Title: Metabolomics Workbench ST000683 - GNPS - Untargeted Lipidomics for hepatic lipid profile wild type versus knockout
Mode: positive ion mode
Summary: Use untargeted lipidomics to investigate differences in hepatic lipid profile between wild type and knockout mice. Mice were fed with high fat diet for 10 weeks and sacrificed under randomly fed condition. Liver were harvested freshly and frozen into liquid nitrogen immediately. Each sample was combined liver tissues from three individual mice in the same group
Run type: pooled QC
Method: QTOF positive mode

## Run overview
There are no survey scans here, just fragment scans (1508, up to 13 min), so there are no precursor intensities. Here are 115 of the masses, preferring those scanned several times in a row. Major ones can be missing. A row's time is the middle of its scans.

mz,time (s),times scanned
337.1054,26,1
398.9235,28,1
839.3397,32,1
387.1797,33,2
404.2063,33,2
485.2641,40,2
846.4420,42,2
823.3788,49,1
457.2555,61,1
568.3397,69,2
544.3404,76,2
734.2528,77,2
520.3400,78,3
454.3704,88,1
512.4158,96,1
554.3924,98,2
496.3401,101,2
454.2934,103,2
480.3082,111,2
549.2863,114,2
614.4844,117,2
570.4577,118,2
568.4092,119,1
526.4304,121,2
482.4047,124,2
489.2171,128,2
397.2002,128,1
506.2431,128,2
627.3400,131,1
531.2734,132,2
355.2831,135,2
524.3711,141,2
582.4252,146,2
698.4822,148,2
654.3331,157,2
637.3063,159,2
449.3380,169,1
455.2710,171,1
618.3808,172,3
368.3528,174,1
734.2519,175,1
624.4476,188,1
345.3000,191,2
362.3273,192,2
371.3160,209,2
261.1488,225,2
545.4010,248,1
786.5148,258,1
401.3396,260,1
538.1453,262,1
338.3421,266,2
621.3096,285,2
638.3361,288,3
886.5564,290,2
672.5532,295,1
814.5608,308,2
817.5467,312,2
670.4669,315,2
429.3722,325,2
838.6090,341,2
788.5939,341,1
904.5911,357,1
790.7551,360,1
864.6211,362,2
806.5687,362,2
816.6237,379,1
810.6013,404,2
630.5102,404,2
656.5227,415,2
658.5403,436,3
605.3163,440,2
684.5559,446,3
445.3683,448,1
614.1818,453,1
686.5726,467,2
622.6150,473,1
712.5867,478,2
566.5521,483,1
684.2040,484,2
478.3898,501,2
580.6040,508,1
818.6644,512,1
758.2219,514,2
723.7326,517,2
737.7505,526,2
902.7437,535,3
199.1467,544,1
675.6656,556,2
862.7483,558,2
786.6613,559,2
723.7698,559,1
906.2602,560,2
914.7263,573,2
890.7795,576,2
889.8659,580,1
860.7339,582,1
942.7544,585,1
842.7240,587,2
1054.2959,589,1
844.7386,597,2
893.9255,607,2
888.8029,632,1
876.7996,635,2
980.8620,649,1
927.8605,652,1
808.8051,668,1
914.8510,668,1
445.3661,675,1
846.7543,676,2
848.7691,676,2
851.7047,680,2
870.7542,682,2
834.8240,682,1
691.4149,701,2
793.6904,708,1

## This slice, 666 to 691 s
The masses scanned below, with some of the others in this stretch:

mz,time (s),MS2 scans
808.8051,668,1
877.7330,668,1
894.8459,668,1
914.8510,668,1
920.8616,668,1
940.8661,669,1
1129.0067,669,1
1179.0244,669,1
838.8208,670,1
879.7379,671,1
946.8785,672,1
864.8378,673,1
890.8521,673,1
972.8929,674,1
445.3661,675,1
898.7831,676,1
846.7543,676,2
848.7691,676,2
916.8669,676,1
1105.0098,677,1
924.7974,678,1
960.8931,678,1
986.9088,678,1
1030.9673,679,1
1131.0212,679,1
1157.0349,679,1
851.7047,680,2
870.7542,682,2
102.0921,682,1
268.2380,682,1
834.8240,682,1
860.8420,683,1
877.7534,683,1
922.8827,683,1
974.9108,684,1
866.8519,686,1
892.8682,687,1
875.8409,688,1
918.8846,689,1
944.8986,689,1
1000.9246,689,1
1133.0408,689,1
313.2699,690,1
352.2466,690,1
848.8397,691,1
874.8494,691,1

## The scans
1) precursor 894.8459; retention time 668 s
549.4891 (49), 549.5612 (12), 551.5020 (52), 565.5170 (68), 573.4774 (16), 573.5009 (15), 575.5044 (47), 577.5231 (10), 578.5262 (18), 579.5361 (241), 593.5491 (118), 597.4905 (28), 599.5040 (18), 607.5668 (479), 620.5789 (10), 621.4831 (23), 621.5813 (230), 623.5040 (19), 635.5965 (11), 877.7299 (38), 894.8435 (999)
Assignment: Lipid: TG 53:0 (C56H108O6, [M+NH4]+).
Fragment ions: 894.8435: C56H112NO6+ (precursor); 621.5813: C40H77O4+; 607.5668: C39H75O4+; 593.5491: C38H73O4+; 579.5361: C37H71O4+; 565.5170: C36H69O4+; 551.5020: C35H67O4+

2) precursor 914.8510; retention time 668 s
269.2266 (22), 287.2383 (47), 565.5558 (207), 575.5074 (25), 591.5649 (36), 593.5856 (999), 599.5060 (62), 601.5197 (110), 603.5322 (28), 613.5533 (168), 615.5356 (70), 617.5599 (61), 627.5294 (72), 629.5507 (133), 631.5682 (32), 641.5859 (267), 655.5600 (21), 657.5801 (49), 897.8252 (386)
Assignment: Ion C59H112NO5+, likely [M+NH4]+ of C59H108O5; structure open. Likely class: Glycerolipids.
Fragment ions: 897.8252: C59H109O5+; 657.5801: C43H77O4+; 641.5859: C43H77O3+; 629.5507: C41H73O4+; 615.5356: C40H71O4+; 613.5533: C41H73O3+; 601.5197: C39H69O4+; 593.5856: C39H77O3+; 565.5558: C37H73O3+; 287.2383: C20H31O+

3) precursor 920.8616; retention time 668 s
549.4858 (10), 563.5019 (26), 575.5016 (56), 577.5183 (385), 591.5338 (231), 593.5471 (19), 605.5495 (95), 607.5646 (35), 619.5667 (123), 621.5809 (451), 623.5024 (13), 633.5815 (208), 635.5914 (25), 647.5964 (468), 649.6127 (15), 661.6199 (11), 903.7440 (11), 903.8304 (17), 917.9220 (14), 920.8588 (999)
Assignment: [M+NH4]+ of TG 55:1, C58H110O6 (rule-based lipid annotation). Only the total of carbons and double bonds is known.
Fragment ions: 920.8588: C58H114NO6+ (precursor); 647.5964: C42H79O4+; 633.5815: C41H77O4+; 621.5809: C40H77O4+; 619.5667: C40H75O4+; 607.5646: C39H75O4+; 605.5495: C39H73O4+; 593.5471: C38H73O4+; 591.5338: C38H71O4+; 577.5183: C37H69O4+; 563.5019: C36H67O4+

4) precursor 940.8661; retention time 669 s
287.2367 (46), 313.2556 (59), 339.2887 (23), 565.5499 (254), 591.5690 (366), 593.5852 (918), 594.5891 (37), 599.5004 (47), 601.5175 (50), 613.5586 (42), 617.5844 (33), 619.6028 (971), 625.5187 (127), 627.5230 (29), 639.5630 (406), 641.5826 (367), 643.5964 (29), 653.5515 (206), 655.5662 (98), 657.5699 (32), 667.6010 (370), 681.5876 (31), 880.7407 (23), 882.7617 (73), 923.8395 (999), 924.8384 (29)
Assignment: Composition C61H114NO5+; not identified further.
Fragment ions: 923.8395: C61H111O5+; 667.6010: C45H79O3+; 655.5662: C43H75O4+; 641.5826: C43H77O3+; 639.5630: C42H73NO3+•; 619.6028: C41H79O3+; 613.5586: C41H73O3+; 601.5175: C39H69O4+; 599.5004: C39H67O4+; 593.5852: C39H77O3+; 591.5690: C39H75O3+; 287.2367: C20H31O+

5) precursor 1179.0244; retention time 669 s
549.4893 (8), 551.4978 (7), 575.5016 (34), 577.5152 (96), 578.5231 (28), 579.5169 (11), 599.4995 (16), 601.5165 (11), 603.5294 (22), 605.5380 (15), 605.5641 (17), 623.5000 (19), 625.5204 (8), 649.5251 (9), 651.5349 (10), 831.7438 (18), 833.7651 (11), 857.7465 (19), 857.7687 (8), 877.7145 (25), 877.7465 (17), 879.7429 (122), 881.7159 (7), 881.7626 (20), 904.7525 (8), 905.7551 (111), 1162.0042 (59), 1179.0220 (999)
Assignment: Best ion formula, uncertain: C73H137NNaO8+. This ion alone may not settle the call.
Fragment ions: 1179.0220: C73H137NNaO8+ (precursor); 1162.0042: C73H134NaO8+; 905.7551: C57H102NaO6+; 904.7525: C53H103NNaO8+; 881.7159: C54H98NaO7+; 879.7429: C55H100NaO6+; 833.7651: C53H101O6+

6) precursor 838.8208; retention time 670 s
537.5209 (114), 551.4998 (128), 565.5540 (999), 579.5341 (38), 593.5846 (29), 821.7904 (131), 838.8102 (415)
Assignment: Best ion formula, uncertain: C53H108NO5+.
Fragment ions: 821.7904: C53H105O5+; 565.5540: C37H73O3+; 537.5209: C35H69O3+

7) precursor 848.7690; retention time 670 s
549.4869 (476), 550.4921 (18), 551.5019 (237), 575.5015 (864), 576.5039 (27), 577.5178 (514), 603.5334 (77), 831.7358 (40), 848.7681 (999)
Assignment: Lipid: TG 50:2 (C53H98O6, [M+NH4]+). Sum composition; the individual chains are not resolved.
Fragment ions: 848.7681: C53H102NO6+ (precursor); 603.5334: C39H71O4+; 577.5178: C37H69O4+; 575.5015: C37H67O4+; 551.5019: C35H67O4+; 549.4869: C35H65O4+

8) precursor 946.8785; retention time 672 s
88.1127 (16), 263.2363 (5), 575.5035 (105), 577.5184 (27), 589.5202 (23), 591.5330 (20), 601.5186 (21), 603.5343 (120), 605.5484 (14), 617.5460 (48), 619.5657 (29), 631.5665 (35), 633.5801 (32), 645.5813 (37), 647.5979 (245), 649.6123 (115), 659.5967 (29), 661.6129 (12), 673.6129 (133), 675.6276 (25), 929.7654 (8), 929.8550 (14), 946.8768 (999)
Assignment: triacylglycerol; TG 57:2; C60H112O6; [M+NH4]+. Only the total of carbons and double bonds is known.
Fragment ions: 946.8768: C60H116NO6+ (precursor); 929.8550: C60H113O6+; 675.6276: C44H83O4+; 673.6129: C44H81O4+; 661.6129: C43H81O4+; 659.5967: C43H79O4+; 649.6123: C42H81O4+; 647.5979: C42H79O4+; 645.5813: C42H77O4+; 633.5801: C41H77O4+; 631.5665: C41H75O4+; 619.5657: C40H75O4+; 605.5484: C39H73O4+; 603.5343: C39H71O4+; 591.5330: C38H71O4+; 589.5202: C38H69O4+; 577.5184: C37H69O4+; 575.5035: C37H67O4+; 88.1127: C5H14N+

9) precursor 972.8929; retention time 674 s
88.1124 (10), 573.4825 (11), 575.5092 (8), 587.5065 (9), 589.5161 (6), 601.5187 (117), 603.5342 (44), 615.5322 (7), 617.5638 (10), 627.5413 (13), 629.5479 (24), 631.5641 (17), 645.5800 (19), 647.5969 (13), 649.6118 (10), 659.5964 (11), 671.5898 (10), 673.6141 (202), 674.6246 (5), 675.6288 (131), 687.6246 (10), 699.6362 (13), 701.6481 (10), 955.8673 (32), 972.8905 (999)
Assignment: triacylglycerol; TG 59:3; C62H114O6; [M+NH4]+. Only the total of carbons and double bonds is known.
Fragment ions: 972.8905: C62H118NO6+ (precursor); 955.8673: C62H115O6+; 701.6481: C46H85O4+; 687.6246: C45H83O4+; 675.6288: C44H83O4+; 673.6141: C44H81O4+; 659.5964: C43H79O4+; 649.6118: C42H81O4+; 647.5969: C42H79O4+; 645.5800: C42H77O4+; 631.5641: C41H75O4+; 629.5479: C41H73O4+; 603.5342: C39H71O4+; 601.5187: C39H69O4+; 587.5065: C38H67O4+; 88.1124: C5H14N+

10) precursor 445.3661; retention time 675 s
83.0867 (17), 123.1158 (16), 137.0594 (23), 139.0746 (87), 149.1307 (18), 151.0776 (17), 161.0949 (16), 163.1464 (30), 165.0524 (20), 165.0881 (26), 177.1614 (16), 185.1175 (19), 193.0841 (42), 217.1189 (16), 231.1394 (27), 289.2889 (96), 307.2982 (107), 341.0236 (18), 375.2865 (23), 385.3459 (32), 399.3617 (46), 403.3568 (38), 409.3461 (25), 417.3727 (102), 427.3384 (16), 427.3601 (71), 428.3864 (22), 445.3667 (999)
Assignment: Composition C29H49O3+; not identified further.
Fragment ions: 445.3667: C29H49O3+ (precursor); 427.3601: C29H47O2+; 417.3727: C28H49O2+; 409.3461: C29H45O+; 403.3568: C27H47O2+; 399.3617: C28H47O+; 385.3459: C27H45O+; 307.2982: C21H39O+; 289.2889: C21H37+; 231.1394: C15H19O2+; 185.1175: C10H17O3+; 139.0746: C8H11O2+; 137.0594: C8H9O2+; 83.0867: C6H11+

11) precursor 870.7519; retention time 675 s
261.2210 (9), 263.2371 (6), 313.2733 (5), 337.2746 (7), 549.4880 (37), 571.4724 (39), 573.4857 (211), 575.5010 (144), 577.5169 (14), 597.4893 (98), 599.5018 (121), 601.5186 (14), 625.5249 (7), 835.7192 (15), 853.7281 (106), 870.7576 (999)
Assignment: Level 3: TG 52:5 | C55H96O6 | [M+NH4]+.
Fragment ions: 870.7576: C55H100NO6+ (precursor); 853.7281: C55H97O6+; 835.7192: C55H95O5+; 601.5186: C39H69O4+; 599.5018: C39H67O4+; 597.4893: C39H65O4+; 577.5169: C37H69O4+; 575.5010: C37H67O4+; 573.4857: C37H65O4+; 571.4724: C37H63O4+; 549.4880: C35H65O4+; 261.2210: C18H29O+

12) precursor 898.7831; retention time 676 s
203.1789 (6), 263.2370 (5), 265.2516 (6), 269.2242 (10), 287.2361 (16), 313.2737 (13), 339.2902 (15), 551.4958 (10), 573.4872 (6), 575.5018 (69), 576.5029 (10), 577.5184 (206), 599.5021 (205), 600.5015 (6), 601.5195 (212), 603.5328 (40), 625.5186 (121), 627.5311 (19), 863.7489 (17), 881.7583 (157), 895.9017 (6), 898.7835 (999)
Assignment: [M+NH4]+ of TG 54:5, C57H100O6 (rule-based lipid annotation). Only the total of carbons and double bonds is known.
Fragment ions: 898.7835: C57H104NO6+ (precursor); 881.7583: C57H101O6+; 863.7489: C57H99O5+; 627.5311: C41H71O4+; 625.5186: C41H69O4+; 603.5328: C39H71O4+; 601.5195: C39H69O4+; 599.5021: C39H67O4+; 577.5184: C37H69O4+; 575.5018: C37H67O4+; 339.2902: C21H39O3+; 313.2737: C19H37O3+; 287.2361: C20H31O+

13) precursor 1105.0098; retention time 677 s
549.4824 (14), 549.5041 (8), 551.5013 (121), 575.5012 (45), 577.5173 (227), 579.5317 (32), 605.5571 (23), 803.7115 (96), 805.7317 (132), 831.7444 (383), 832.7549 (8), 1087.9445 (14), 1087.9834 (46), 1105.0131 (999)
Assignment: CCCCCCCCC=CCCCCCCCC(=O)OC(CCCCCCCCC)CCCCCC(=O)OCC(COC(=O)CCCCCCCCCCCCCCC)OC(=O)CCCCCCCCCCCCCCC or a close isomer (C69H130O8, [M+NH4]+).
Fragment ions: 1105.0131: C69H134NO8+ (precursor); 1087.9834: C69H131O8+; 831.7444: C53H99O6+; 805.7317: C51H97O6+; 803.7115: C51H95O6+

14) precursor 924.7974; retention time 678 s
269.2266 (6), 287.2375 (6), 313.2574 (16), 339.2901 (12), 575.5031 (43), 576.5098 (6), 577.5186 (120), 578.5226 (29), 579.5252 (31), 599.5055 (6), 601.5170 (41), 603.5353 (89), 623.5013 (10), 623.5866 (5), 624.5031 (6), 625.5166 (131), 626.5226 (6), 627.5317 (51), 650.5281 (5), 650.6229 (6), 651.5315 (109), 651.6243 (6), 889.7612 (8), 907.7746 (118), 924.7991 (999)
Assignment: Composition C59H106NO6+; not identified further. Likely class: Glycerolipids.
Fragment ions: 924.7991: C59H106NO6+ (precursor); 907.7746: C59H103O6+; 889.7612: C59H101O5+; 651.5315: C43H71O4+; 650.6229: C45H80NO+; 627.5317: C41H71O4+; 625.5166: C41H69O4+; 624.5031: C40H66NO4+; 623.5013: C41H67O4+; 603.5353: C39H71O4+; 601.5170: C39H69O4+; 599.5055: C39H67O4+; 577.5186: C37H69O4+; 575.5031: C37H67O4+; 339.2901: C21H39O3+; 287.2375: C20H31O+; 269.2266: C20H29+

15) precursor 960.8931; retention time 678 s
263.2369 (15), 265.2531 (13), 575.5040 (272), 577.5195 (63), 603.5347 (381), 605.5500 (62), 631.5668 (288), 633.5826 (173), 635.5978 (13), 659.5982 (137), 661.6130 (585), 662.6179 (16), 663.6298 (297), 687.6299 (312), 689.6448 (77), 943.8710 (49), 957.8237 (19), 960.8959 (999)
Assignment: triacylglycerol; TG 58:2; C61H114O6; [M+NH4]+.
Fragment ions: 960.8959: C61H118NO6+ (precursor); 943.8710: C61H115O6+; 689.6448: C45H85O4+; 687.6299: C45H83O4+; 663.6298: C43H83O4+; 661.6130: C43H81O4+; 659.5982: C43H79O4+; 633.5826: C41H77O4+; 631.5668: C41H75O4+; 605.5500: C39H73O4+; 603.5347: C39H71O4+; 577.5195: C37H69O4+; 575.5040: C37H67O4+

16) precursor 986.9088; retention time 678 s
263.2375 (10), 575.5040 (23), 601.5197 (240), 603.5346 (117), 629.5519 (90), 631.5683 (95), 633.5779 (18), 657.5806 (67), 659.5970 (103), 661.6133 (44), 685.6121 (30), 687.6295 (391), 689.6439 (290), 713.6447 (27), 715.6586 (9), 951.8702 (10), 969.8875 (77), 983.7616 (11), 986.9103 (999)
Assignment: Lipid: TG 60:3 (C63H116O6, [M+NH4]+).
Fragment ions: 986.9103: C63H120NO6+ (precursor); 969.8875: C63H117O6+; 713.6447: C47H85O4+; 689.6439: C45H85O4+; 687.6295: C45H83O4+; 685.6121: C45H81O4+; 661.6133: C43H81O4+; 659.5970: C43H79O4+; 657.5806: C43H77O4+; 633.5779: C41H77O4+; 631.5683: C41H75O4+; 629.5519: C41H73O4+; 603.5346: C39H71O4+; 601.5197: C39H69O4+; 575.5040: C37H67O4+

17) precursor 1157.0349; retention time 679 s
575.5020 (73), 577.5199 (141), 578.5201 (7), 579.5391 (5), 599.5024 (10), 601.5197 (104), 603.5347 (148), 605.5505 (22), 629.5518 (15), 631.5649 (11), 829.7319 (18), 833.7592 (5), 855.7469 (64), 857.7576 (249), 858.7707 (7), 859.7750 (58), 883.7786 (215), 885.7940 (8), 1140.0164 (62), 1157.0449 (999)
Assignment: Ion C73H138NO8+, likely [M+NH4]+ of C73H134O8; structure open.
Fragment ions: 1157.0449: C73H138NO8+ (precursor); 1140.0164: C73H135O8+; 883.7786: C57H103O6+; 859.7750: C55H103O6+; 857.7576: C55H101O6+; 855.7469: C55H99O6+; 829.7319: C53H97O6+
Possible structures for C73H134O8 [M+NH4]+ (probability): 6% CCCCCC=CCC=CCCCCCCCC(=O)OC(COC(=O)CCCCCCCC=CCCCCCCCC)COC(=O)CCCCCC(CCCCCCCCCCC)OC(=O)CCCCCCCCCCCCCCC (in silico); 5% CCCCCC=CCC=CCCCCCCCC(=O)OC(COC(=O)CCCCCCCC=CCCCCCCCC)COC(=O)CCCCCCCC(CCCCCCCCC)OC(=O)CCCCCCCCCCCCCCC (in silico); 3% CCCCCC=CCC=CCCCCCCCC(=O)OC(COC(=O)CCCCCCCC=CCCCCCCCC)COC(=O)CCCC(CCCCCCCCCCCCC)OC(=O)CCCCCCCCCCCCCCC (in silico); 86% something else

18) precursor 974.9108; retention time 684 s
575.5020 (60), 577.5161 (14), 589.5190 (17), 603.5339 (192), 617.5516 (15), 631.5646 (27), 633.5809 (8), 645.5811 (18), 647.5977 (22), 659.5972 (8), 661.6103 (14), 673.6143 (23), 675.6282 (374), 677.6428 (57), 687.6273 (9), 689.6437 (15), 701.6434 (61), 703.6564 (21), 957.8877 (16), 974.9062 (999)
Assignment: [M+NH4]+ of TG 59:2, C62H116O6 (rule-based lipid annotation). Only the total of carbons and double bonds is known.
Fragment ions: 974.9062: C62H120NO6+ (precursor); 957.8877: C62H117O6+; 703.6564: C46H87O4+; 701.6434: C46H85O4+; 677.6428: C44H85O4+; 675.6282: C44H83O4+; 673.6143: C44H81O4+; 647.5977: C42H79O4+; 645.5811: C42H77O4+; 631.5646: C41H75O4+; 603.5339: C39H71O4+; 589.5190: C38H69O4+; 575.5020: C37H67O4+

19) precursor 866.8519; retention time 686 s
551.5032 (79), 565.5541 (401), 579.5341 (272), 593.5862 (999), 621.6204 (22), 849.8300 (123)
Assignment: Best ion formula, uncertain: C55H112NO5+.
Fragment ions: 849.8300: C55H109O5+; 593.5862: C39H77O3+; 565.5541: C37H73O3+

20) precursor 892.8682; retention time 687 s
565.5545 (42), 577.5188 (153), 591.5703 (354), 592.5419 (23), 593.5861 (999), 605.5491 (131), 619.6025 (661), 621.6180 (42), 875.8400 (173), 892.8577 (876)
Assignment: Best ion formula, uncertain: C57H114NO5+.
Fragment ions: 875.8400: C57H111O5+; 621.6180: C41H81O3+; 619.6025: C41H79O3+; 593.5861: C39H77O3+; 591.5703: C39H75O3+; 565.5545: C37H73O3+

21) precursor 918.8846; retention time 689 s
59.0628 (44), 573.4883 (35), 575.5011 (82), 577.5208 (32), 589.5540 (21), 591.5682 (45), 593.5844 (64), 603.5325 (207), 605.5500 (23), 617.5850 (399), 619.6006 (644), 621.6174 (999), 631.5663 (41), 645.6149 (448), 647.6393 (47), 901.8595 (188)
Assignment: Best ion formula, uncertain: C59H116NO5+.
Fragment ions: 901.8595: C59H113O5+; 645.6149: C43H81O3+; 621.6174: C41H81O3+; 619.6006: C41H79O3+; 617.5850: C41H77O3+; 593.5844: C39H77O3+; 591.5682: C39H75O3+

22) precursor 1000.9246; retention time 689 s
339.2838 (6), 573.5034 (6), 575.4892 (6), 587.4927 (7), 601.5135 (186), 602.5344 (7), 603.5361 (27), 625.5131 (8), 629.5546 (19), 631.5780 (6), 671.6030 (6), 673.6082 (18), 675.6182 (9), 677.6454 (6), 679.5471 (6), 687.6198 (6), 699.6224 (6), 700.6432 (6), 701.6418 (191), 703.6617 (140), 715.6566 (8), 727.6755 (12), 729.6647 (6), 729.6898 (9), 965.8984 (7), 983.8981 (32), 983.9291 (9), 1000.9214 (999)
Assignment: Level 3: TG 61:3 | C64H118O6 | [M+NH4]+.
Fragment ions: 1000.9214: C64H122NO6+ (precursor); 983.8981: C64H119O6+; 715.6566: C47H87O4+; 703.6617: C46H87O4+; 701.6418: C46H85O4+; 629.5546: C41H73O4+; 603.5361: C39H71O4+

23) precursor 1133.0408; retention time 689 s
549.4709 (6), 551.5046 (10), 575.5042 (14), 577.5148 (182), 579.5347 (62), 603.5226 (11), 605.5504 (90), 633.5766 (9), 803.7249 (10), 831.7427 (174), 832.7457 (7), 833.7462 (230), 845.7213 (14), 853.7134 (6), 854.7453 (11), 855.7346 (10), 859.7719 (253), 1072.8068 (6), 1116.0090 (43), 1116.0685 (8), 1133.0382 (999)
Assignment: Composition C71H138NO8+; not identified further.
Fragment ions: 1133.0382: C71H138NO8+ (precursor); 1116.0090: C71H135O8+; 859.7719: C55H103O6+; 854.7453: C51H100NO8+; 833.7462: C52H99NO6+•; 831.7427: C53H99O6+

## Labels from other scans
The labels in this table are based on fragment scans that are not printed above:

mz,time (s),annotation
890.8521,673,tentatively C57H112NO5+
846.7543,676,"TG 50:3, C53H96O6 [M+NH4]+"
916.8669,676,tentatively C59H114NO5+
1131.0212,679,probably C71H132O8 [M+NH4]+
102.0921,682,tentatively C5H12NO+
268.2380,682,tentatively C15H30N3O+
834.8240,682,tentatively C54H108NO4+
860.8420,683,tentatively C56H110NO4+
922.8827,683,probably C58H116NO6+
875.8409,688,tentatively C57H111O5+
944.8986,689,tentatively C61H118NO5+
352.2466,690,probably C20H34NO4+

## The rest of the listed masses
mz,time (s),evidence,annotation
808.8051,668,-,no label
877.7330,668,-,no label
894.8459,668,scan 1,"TG 53:0, C56H108O6 [M+NH4]+"
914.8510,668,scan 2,probably C59H108O5 [M+NH4]+
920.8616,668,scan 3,"TG 55:1, C58H110O6 [M+NH4]+"
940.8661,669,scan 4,C61H114NO5+
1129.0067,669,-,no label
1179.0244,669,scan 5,tentatively C73H137NNaO8+
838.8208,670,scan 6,tentatively C53H108NO5+
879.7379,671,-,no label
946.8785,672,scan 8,"TG 57:2, C60H112O6 [M+NH4]+"
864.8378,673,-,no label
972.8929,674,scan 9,"TG 59:3, C62H114O6 [M+NH4]+"
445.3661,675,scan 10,C29H49O3+
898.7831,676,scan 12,"TG 54:5, C57H100O6 [M+NH4]+"
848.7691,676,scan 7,"TG 50:2, C53H98O6 [M+NH4]+"
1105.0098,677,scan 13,"CCCCCCCCC=CCCCCCCCC(=O)OC(CCCCCCCCC)CCCCCC(=O)OCC(COC(=O)CCCCCCCCCCCCCCC)OC(=O)CCCCCCCCCCCCCCC or an isomer, C69H130O8 [M+NH4]+"
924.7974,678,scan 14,C59H106NO6+
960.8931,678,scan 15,"TG 58:2, C61H114O6 [M+NH4]+"
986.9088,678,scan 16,"TG 60:3, C63H116O6 [M+NH4]+"
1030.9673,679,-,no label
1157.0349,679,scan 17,probably C73H134O8 [M+NH4]+
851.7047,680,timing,probably [M+Na]+ of the molecule that gives 846.7543 (TG 50:3)
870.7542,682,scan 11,"TG 52:5, C55H96O6 [M+NH4]+"
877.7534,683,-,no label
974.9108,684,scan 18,"TG 59:2, C62H116O6 [M+NH4]+"
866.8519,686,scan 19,tentatively C55H112NO5+
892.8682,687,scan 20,tentatively C57H114NO5+
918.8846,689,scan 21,tentatively C59H116NO5+
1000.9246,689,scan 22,"TG 61:3, C64H118O6 [M+NH4]+"
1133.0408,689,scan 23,C71H138NO8+
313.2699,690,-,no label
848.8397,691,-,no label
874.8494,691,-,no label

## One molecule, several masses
- At 676 s, 2 masses probably come from one molecule, TG 50:3 (C53H96O6): 846.7543 [M+NH4]+ and 851.7047 [M+Na]+.